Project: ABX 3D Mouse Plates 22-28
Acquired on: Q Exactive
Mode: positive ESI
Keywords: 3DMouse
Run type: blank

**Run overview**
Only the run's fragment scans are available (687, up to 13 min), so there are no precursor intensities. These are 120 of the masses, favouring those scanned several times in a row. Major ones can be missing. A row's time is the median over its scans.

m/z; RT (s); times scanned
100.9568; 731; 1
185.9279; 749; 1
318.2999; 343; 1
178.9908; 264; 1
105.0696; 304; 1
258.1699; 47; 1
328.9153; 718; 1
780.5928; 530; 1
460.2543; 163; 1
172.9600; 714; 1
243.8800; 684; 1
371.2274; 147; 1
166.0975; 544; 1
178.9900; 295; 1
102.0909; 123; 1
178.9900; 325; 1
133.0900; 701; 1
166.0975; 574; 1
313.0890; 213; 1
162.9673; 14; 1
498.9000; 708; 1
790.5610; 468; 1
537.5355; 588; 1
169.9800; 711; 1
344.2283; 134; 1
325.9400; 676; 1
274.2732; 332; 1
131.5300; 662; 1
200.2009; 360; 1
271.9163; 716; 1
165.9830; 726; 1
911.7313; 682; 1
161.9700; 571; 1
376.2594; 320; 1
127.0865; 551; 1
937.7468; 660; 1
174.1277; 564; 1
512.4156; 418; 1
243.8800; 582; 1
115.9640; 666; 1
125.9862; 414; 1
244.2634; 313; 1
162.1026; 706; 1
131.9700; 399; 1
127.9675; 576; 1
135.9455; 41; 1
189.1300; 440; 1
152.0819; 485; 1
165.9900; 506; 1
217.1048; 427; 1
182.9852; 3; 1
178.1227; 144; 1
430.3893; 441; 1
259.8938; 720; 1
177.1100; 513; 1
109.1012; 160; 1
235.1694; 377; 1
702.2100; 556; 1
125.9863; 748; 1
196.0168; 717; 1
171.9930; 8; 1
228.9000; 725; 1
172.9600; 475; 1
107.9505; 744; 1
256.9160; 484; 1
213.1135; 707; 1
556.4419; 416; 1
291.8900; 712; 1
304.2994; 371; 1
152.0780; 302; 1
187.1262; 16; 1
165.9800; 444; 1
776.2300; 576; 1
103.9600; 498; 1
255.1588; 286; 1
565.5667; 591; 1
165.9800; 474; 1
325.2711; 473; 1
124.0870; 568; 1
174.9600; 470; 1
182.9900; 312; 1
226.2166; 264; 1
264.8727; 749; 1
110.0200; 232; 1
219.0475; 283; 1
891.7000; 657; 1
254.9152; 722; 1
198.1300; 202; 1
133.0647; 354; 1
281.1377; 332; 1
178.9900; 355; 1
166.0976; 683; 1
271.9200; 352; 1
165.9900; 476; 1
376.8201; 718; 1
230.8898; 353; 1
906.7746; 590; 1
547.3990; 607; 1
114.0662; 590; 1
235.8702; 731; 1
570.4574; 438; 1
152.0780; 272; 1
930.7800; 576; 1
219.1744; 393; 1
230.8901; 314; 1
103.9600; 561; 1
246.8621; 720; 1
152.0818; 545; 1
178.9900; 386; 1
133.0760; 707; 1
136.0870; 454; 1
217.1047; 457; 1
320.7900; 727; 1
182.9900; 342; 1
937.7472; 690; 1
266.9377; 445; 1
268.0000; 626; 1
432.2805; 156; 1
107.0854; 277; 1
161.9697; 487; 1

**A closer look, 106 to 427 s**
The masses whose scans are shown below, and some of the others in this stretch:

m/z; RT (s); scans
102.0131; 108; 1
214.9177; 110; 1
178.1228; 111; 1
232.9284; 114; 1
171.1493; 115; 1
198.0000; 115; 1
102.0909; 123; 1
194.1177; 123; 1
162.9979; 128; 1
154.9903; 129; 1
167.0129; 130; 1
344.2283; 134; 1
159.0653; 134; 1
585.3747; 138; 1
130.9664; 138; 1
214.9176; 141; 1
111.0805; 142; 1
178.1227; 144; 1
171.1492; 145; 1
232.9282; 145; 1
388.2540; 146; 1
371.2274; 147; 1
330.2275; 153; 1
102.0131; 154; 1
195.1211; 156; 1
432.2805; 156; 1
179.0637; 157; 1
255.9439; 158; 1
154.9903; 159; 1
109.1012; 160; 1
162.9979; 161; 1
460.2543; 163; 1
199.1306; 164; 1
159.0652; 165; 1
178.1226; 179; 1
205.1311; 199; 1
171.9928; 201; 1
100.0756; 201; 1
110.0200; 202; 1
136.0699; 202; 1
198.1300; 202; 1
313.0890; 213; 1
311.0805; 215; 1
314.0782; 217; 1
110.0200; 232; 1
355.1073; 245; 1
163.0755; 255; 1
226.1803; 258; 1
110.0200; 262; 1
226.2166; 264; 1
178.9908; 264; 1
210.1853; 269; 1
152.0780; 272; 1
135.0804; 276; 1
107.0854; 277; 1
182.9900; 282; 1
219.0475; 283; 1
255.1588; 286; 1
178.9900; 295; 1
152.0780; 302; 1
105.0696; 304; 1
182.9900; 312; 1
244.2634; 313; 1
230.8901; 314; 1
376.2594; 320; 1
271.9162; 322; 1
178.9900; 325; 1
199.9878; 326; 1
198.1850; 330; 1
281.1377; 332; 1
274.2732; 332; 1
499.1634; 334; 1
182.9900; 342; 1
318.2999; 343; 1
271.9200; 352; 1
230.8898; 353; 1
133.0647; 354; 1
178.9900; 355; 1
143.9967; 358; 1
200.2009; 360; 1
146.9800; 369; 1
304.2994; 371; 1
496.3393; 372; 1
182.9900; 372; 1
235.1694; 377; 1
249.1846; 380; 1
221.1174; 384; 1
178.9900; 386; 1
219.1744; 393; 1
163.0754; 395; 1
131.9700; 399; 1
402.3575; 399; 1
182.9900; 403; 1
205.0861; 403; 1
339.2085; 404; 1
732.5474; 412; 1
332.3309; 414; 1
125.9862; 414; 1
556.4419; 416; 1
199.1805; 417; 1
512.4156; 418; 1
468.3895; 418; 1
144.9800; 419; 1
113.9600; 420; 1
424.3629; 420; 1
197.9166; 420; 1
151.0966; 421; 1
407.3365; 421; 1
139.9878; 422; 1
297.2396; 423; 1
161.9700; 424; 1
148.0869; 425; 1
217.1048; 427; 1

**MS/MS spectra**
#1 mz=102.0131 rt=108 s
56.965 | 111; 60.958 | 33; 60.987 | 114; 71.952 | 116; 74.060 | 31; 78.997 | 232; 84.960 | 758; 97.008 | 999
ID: Reads as inorganic or metal-containing ion.

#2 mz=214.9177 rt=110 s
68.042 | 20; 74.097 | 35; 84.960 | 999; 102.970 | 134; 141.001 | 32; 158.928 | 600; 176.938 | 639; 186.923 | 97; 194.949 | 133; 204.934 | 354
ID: Reads as inorganic or metal-containing ion.

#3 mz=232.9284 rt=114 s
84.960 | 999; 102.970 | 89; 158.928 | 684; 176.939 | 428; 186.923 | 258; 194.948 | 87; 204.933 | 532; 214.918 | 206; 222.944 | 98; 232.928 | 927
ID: Reads as inorganic or metal-containing ion.

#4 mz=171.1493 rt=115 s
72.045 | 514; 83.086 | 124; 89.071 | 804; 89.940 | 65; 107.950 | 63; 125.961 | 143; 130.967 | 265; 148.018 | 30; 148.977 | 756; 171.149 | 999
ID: [M+H]+ of C9H18N2O; best candidate, uncertain: 3-Cyclohexyl-1,1-dimethylurea, CN(C)C(=O)NC1CCCCC1.
Chance of each structure for C9H18N2O [M+H]+:
  3-Cyclohexyl-1,1-dimethylurea, CN(C)C(=O)NC1CCCCC1: 60%
  none of these: 40%
Fragment ions:
  171.149 = precursor
  89.071 = C3H9N2O+ loss of C6H10
  83.086 = C6H11+ loss of C3H8N2O
  72.045 = C3H6NO+ loss of C6H13N

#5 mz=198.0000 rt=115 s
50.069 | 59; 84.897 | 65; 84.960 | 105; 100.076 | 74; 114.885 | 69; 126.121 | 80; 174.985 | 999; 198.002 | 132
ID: Reads as inorganic or metal-containing ion.

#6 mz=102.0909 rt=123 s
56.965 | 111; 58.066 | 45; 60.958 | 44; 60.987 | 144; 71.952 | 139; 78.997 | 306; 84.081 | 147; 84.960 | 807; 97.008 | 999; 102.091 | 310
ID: Ion formula C5H12NO+; adduct and structure open. Much of the strong signal is not assigned to this ion.

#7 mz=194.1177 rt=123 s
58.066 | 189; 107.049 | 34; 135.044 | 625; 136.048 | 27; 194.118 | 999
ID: [M]+ of C11H16NO2; best candidate, uncertain: (4-carboxyphenyl)methyl-trimethylazanium, C[N+](C)(C)Cc1ccc(C(=O)O)cc1.
Chance of each structure for C11H16NO2 [M]+:
  (4-carboxyphenyl)methyl-trimethylazanium, C[N+](C)(C)Cc1ccc(C(=O)O)cc1: 58%
  (3-carboxyphenyl)methyl-trimethylazanium, C[N+](C)(C)Cc1cccc(C(=O)O)c1: 6%
  none of these: 36%
Fragment ions:
  194.118 = precursor
  135.044 = C8H7O2+ loss of C3H9N
  107.049 = C7H7O+ loss of C4H9NO
  58.066 = C3H8N+ loss of C8H8O2

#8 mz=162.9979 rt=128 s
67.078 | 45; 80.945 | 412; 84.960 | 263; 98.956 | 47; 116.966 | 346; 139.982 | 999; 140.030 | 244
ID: Reads as inorganic or metal-containing ion.

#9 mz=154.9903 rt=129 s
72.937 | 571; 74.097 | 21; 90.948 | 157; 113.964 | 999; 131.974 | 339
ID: Reads as inorganic or metal-containing ion.

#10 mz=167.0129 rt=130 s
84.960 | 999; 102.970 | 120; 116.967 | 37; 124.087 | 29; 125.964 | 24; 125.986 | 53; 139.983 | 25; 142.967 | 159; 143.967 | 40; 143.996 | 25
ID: Likely calcium adduct ion: CaC5H7N2O2+.

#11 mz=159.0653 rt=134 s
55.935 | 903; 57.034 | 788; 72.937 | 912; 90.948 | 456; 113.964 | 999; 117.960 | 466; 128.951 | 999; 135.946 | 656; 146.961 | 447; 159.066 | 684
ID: Tentative composition C7H11O4+. This scan alone may not settle the call. Much of the strong signal is not assigned to this ion.

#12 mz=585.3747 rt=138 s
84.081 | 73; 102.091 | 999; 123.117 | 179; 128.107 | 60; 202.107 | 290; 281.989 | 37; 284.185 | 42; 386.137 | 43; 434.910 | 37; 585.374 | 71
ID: Tentative composition C30H53N2O9+.
Chance of each structure for C30H52N2O9 [M+H]+:
  CC1(C)CC(OC(=O)CCC(=O)OC2CC(C)(C)N(CCOC(=O)CCC(=O)O)C(C)(C)C2)CC(C)(C)N1CCO (in silico): 10%
  none of these: 90%
Fragment ions:
  585.374 = precursor
  284.185 = C15H26NO4+
  202.107 = C9H16NO4+
  128.107 = C7H14NO+
  123.117 = C9H15+
  102.091 = C5H12NO+
  84.081 = C5H10N+

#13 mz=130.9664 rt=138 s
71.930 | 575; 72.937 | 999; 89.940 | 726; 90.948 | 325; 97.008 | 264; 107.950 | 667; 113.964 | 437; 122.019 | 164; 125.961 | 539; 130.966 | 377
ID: Likely iron adduct ion: FeC2H5NO2+.

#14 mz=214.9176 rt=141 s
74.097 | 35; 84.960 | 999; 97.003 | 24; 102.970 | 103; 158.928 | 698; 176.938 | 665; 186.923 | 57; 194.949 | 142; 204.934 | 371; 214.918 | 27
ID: Reads as inorganic or metal-containing ion.

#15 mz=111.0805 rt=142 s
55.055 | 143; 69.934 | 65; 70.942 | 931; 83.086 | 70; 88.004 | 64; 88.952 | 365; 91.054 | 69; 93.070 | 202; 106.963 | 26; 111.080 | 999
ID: Tentative composition C7H11O+.

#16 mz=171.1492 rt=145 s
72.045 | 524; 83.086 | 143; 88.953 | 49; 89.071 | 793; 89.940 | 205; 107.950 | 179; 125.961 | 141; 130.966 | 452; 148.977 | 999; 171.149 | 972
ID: Tentative composition C9H19N2O+.

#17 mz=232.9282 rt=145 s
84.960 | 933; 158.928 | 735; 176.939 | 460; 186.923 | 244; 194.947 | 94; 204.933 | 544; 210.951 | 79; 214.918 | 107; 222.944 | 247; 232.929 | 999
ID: Reads as inorganic or metal-containing ion.

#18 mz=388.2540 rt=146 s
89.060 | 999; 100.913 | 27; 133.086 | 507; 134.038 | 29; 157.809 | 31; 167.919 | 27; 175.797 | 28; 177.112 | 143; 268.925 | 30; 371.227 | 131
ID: [M+NH4]+ of C16H34O9, probably Octaethylene glycol, OCCOCCOCCOCCOCCOCCOCCOCCO. Likely class: Organooxygen compounds.
Chance of each structure for C16H34O9 [M+NH4]+:
  Octaethylene glycol, OCCOCCOCCOCCOCCOCCOCCOCCO: 90%
  none of these: 10%
Fragment ions:
  371.227 = C16H35O9+ loss of NH3
  177.112 = C8H17O4+ (piece *CCOCCOCCOCCO)
  133.086 = C6H13O3+ (piece *CCOCCOCCO)
  89.060 = C4H9O2+ (piece *CCOCCO)

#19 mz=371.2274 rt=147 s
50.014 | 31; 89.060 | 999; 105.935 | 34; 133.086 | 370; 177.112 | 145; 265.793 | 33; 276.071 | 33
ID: Comes out with scan 18, and together they fit one molecule, C16H34O9, as [M+NH4]+ there and [M+H]+ here. [M+H]+ of C16H34O9; best candidate, uncertain: Octaethylene glycol, OCCOCCOCCOCCOCCOCCOCCOCCO. Likely class: Organooxygen compounds.
Chance of each structure for C16H34O9 [M+H]+:
  Octaethylene glycol, OCCOCCOCCOCCOCCOCCOCCOCCO: 53%
  none of these: 47%
Fragment ions:
  177.112 = C8H17O4+ loss of C8H18O5
  133.086 = C6H13O3+
  89.060 = C4H9O2+

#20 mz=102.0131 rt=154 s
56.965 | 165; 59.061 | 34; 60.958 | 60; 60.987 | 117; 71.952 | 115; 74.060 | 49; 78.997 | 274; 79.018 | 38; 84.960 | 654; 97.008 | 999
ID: Reads as inorganic or metal-containing ion.

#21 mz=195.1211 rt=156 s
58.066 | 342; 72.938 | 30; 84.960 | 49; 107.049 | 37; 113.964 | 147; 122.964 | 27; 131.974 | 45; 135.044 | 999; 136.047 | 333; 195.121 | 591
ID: [M]+ of C11H16NO2; best candidate, uncertain: (4-carboxyphenyl)methyl-trimethylazanium, C[N+](C)(C)Cc1ccc(C(=O)O)cc1. The selected precursor is its M+1 isotope peak.

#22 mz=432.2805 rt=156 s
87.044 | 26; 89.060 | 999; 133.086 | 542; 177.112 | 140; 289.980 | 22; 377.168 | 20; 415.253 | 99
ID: [M+NH4]+ of C18H38O10, probably Nonaethylene glycol, OCCOCCOCCOCCOCCOCCOCCOCCOCCO.
Chance of each structure for C18H38O10 [M+NH4]+:
  Nonaethylene glycol, OCCOCCOCCOCCOCCOCCOCCOCCOCCO: 88%
  none of these: 12%
Fragment ions:
  415.253 = C18H39O10+ loss of NH3
  177.112 = C8H17O4+ (piece *CCOCCOCCOCCO)
  133.086 = C6H13O3+ (piece *CCOCCOCCO)
  89.060 = C4H9O2+ (piece *CCOCCO)

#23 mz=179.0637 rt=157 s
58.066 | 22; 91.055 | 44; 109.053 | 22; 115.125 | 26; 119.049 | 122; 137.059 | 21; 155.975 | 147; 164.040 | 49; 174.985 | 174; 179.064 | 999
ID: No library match. No confident formula.

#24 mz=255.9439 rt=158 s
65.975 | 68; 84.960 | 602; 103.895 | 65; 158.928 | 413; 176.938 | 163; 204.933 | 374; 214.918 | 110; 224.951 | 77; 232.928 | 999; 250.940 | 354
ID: Reads as inorganic or metal-containing ion.

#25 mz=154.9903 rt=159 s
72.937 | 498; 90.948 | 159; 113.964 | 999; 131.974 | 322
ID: Reads as inorganic or metal-containing ion.

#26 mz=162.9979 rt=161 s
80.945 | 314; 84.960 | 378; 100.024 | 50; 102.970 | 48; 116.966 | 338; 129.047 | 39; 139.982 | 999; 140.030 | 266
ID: Reads as inorganic or metal-containing ion.

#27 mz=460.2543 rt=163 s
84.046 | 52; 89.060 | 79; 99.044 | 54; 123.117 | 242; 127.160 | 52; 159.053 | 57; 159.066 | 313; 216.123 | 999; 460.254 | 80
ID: Tentative composition C22H38NO9+.
Fragment ions:
  460.254 = precursor
  216.123 = C10H18NO4+
  159.066 = C7H11O4+
  123.117 = C9H15+
  99.044 = C5H7O2+
  89.060 = C4H9O2+

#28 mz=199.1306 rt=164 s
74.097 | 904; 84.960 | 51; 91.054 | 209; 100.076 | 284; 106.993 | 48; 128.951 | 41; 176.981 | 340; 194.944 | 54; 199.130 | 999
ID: Tentative composition C14H16N+. The selected precursor is its M+1 isotope peak.

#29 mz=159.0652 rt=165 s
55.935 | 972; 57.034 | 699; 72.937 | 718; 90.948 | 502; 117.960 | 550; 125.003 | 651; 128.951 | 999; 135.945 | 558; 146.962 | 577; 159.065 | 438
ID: Tentative composition C7H11O4+. This scan alone may not settle the call. Much of the strong signal is not assigned to this ion.

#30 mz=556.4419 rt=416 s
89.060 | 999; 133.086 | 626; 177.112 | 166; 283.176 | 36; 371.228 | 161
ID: Likely Octaethylene glycol monododecyl ether, CCCCCCCCCCCCOCCOCCOCCOCCOCCOCCOCCOCCO or a close isomer (C28H58O9, [M+NH4]+). Likely class: Organooxygen compounds.
Fragment ions:
  371.228 = C16H35O9+ loss of C12H27N
  177.112 = C8H17O4+
  133.086 = C6H13O3+
  89.060 = C4H9O2+

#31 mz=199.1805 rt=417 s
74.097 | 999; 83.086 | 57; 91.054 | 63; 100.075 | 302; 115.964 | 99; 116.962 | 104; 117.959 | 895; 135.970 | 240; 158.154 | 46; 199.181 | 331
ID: C11H23N2O+; most likely C11H22N2O as [M+H]+. No structure assigned. Likely class: Organic carbonic acids and derivatives.
Chance of each structure for C11H22N2O [M+H]+:
  3-cyclohexyl-1,1-diethylurea, CCN(CC)C(=O)NC1CCCCC1: 49%
  none of these: 51%
Fragment ions:
  199.181 = precursor
  158.154 = C9H20NO+ loss of C2H3N
  100.075 = C5H10NO+ loss of C6H13N
  91.054 = C7H7+
  83.086 = C6H11+ loss of C5H12N2O
  74.097 = C4H12N+ loss of C7H11NO

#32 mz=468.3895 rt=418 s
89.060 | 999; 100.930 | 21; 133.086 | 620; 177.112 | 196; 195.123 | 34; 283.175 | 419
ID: C24H54NO7+; most likely C24H50O7 as [M+NH4]+. No structure assigned. Likely class: Organooxygen compounds.
Chance of each structure for C24H50O7 [M+NH4]+:
  Hexaethylene glycol monododecyl ether, CCCCCCCCCCCCOCCOCCOCCOCCOCCOCCO: 15%
  CCCCCCCCCCC(C)OCCOCCOCCOCCOCCOCCO (in silico): 5%
  CCCCCCCC(CCCC)OCCOCCOCCOCCOCCOCCO: 4%
  none of these: 76%
Fragment ions:
  283.175 = C12H27O7+ loss of C12H27N

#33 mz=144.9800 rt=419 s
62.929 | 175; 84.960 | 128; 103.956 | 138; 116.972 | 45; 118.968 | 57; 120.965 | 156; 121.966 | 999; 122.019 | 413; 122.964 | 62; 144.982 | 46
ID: Reads as inorganic or metal-containing ion.

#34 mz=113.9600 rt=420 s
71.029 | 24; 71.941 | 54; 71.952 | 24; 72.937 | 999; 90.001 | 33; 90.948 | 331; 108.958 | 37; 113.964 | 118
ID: Reads as inorganic or metal-containing ion.

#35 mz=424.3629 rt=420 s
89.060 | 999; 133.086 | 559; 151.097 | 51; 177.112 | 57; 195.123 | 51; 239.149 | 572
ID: Likely Laureth-5, CCCCCCCCCCCCOCCOCCOCCOCCOCCO or a close isomer (C22H46O6, [M+NH4]+). Likely class: Organooxygen compounds.
Chance of each structure for C22H46O6 [M+NH4]+:
  Laureth-5, CCCCCCCCCCCCOCCOCCOCCOCCOCCO: 49%
  CCCCCCCCCCC(C)OCCOCCOCCOCCOCCO: 17%
  CCCCCCCCCC(CC)OCCOCCOCCOCCOCCO: 9%
  CCCCCCCC(CCCC)OCCOCCOCCOCCOCCO: 4%
  none of these: 21%
Fragment ions:
  239.149 = C10H23O6+ loss of C12H27N
  195.123 = C8H19O5+
  151.097 = C6H15O4+

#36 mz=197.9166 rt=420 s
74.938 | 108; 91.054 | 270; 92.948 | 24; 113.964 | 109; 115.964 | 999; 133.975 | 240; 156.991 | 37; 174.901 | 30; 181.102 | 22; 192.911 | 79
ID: Reads as inorganic or metal-containing ion.

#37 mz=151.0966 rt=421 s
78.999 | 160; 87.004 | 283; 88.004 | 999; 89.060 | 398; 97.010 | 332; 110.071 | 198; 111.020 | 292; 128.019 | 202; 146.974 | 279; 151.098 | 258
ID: Tentative composition C6H15O4+. Much of the strong signal is not assigned to this ion.

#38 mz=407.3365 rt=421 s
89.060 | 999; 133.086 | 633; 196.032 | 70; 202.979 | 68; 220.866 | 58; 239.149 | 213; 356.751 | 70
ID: Appears at about the same time as scan 35, and together they fit one molecule, C22H46O6, as [M+NH4]+ there and [M+H]+ here. Likely Laureth-5, CCCCCCCCCCCCOCCOCCOCCOCCOCCO or a close isomer (C22H46O6, [M+H]+). Likely class: Organooxygen compounds.
Fragment ions:
  239.149 = C10H23O6+ loss of C12H24

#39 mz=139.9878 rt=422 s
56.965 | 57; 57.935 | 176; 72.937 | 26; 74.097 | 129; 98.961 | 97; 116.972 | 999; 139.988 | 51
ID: Reads as inorganic or metal-containing ion. This scan alone may not settle the call.

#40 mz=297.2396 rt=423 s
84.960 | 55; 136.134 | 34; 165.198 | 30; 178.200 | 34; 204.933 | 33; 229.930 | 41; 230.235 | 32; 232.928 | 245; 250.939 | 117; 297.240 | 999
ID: Reads as inorganic or metal-containing ion.

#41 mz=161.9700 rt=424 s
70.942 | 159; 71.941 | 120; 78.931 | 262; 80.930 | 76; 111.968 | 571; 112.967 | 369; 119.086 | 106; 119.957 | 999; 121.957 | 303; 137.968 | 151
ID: Reads as inorganic or metal-containing ion.

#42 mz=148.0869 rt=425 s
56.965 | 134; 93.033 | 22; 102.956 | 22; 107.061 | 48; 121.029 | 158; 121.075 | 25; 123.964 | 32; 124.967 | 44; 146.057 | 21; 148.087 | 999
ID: Ion formula C8H10N3+; adduct and structure open. This scan alone may not settle the call.

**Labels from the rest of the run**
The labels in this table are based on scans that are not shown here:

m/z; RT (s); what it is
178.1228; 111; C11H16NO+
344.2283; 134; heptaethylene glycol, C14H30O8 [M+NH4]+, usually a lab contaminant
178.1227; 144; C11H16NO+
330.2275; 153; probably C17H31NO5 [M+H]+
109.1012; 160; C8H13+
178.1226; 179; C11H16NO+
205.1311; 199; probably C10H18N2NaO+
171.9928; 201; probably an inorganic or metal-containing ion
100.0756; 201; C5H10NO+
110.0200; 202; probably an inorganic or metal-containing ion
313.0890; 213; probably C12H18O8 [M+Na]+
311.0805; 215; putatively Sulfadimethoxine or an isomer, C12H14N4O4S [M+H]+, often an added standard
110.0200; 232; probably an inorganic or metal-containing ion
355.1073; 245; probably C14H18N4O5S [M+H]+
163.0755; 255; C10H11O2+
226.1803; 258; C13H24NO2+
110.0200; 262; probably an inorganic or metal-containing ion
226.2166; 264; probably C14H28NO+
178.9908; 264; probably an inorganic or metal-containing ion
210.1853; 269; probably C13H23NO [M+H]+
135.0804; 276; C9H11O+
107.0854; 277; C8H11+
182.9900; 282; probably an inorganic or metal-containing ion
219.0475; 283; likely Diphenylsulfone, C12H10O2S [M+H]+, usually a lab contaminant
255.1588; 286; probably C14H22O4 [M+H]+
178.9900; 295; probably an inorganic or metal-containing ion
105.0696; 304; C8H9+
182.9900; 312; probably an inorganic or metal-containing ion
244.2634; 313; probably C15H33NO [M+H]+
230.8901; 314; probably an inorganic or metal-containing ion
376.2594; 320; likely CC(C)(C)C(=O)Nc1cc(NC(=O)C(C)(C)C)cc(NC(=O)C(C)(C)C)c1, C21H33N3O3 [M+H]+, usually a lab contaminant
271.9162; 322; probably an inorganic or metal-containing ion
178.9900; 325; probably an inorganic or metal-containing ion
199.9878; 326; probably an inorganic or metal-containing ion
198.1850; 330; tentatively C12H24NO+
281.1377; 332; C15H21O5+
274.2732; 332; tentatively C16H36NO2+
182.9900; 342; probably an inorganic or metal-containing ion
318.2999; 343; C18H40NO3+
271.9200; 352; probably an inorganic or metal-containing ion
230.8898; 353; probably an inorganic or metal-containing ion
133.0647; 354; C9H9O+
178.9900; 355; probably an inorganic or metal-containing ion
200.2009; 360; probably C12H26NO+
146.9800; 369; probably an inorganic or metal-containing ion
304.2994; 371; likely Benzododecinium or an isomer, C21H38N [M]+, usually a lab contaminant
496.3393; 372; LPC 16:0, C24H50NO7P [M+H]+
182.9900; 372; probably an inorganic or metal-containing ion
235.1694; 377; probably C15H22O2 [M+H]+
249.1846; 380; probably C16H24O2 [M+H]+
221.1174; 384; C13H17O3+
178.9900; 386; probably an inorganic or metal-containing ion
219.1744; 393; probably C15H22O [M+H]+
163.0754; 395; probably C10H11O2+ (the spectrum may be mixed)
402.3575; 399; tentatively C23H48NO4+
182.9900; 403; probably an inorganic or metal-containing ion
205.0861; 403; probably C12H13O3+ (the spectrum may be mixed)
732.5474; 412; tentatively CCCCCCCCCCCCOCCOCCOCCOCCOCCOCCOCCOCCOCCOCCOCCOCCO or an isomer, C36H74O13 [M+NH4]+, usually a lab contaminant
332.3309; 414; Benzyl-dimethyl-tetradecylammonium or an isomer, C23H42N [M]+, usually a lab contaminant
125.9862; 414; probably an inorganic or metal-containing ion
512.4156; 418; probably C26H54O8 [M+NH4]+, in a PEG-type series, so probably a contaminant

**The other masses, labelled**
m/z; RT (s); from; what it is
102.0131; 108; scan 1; probably an inorganic or metal-containing ion
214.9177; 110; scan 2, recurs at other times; probably an inorganic or metal-containing ion (perhaps background, or a peak's tail)
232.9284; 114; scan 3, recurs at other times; probably an inorganic or metal-containing ion (perhaps background, or a peak's tail)
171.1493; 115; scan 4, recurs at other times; tentatively 3-Cyclohexyl-1,1-dimethylurea, C9H18N2O [M+H]+ (perhaps background, or a peak's tail)
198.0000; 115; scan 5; probably an inorganic or metal-containing ion
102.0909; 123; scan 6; probably C5H12NO+ (the spectrum may be mixed)
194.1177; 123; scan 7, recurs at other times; tentatively (4-carboxyphenyl)methyl-trimethylazanium, C11H16NO2 [M]+, usually a lab contaminant (perhaps background, or a peak's tail)
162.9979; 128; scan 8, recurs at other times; probably an inorganic or metal-containing ion (perhaps background, or a peak's tail)
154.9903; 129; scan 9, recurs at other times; probably an inorganic or metal-containing ion (perhaps background, or a peak's tail)
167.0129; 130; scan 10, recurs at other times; probably a calcium adduct ion (perhaps background, or a peak's tail)
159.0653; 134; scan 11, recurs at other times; tentatively C7H11O4+ (the spectrum may be mixed) (perhaps background, or a peak's tail)
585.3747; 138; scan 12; tentatively C30H53N2O9+
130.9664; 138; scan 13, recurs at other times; probably an iron adduct ion (perhaps background, or a peak's tail)
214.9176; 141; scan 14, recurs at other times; probably an inorganic or metal-containing ion (perhaps background, or a peak's tail)
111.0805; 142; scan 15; tentatively C7H11O+
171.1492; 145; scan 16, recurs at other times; tentatively C9H19N2O+ (perhaps background, or a peak's tail)
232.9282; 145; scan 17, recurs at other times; probably an inorganic or metal-containing ion (perhaps background, or a peak's tail)
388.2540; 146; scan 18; likely Octaethylene glycol, C16H34O9 [M+NH4]+, usually a lab contaminant
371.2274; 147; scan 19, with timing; probably [M+H]+ of the molecule that gives 388.2540 (likely Octaethylene glycol), usually a lab contaminant
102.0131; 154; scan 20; probably an inorganic or metal-containing ion
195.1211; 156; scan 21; perhaps an isotope peak of C11H16NO2+
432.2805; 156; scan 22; likely Nonaethylene glycol, C18H38O10 [M+NH4]+, usually a lab contaminant
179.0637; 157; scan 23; unknown
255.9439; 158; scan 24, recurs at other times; probably an inorganic or metal-containing ion (perhaps background, or a peak's tail)
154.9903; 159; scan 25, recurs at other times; probably an inorganic or metal-containing ion (perhaps background, or a peak's tail)
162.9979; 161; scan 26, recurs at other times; probably an inorganic or metal-containing ion (perhaps background, or a peak's tail)
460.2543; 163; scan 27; tentatively C22H38NO9+
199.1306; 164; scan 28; perhaps an isotope peak of C14H16N+
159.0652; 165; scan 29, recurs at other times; tentatively C7H11O4+ (the spectrum may be mixed) (perhaps background, or a peak's tail)
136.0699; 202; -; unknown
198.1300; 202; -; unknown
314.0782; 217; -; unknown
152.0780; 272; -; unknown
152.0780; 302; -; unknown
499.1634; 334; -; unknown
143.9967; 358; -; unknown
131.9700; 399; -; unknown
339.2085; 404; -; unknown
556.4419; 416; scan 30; likely Octaethylene glycol monododecyl ether or an isomer, C28H58O9 [M+NH4]+, usually a lab contaminant
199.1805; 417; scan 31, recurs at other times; probably C11H22N2O [M+H]+ (perhaps background, or a peak's tail)
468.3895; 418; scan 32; probably C24H50O7 [M+NH4]+, in a PEG-type series, so probably a contaminant
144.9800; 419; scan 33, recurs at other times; probably an inorganic or metal-containing ion (perhaps background, or a peak's tail)
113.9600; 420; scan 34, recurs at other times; probably an inorganic or metal-containing ion (perhaps background, or a peak's tail)
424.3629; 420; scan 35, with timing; probably [M+NH4]+ of the molecule that gives 407.3365 (likely Laureth-5 or an isomer), usually a lab contaminant
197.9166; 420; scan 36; probably an inorganic or metal-containing ion
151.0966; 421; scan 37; tentatively C6H15O4+ (the spectrum may be mixed)
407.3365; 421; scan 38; likely Laureth-5 or an isomer, C22H46O6 [M+H]+, usually a lab contaminant
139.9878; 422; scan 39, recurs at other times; probably an inorganic or metal-containing ion (perhaps background, or a peak's tail)
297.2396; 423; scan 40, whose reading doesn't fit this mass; unknown
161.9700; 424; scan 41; probably an inorganic or metal-containing ion
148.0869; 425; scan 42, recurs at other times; probably C8H10N3+ (perhaps background, or a peak's tail)
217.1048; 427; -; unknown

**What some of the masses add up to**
- At 146 s, 2 masses probably come from one molecule, likely Octaethylene glycol (C16H34O9), usually a lab contaminant: 388.2540 [M+NH4]+ and 371.2274 [M+H]+.
- At 421 s, 2 masses probably come from one molecule, likely Laureth-5 or an isomer (C22H46O6), usually a lab contaminant: 407.3365 [M+H]+ and 424.3629 [M+NH4]+.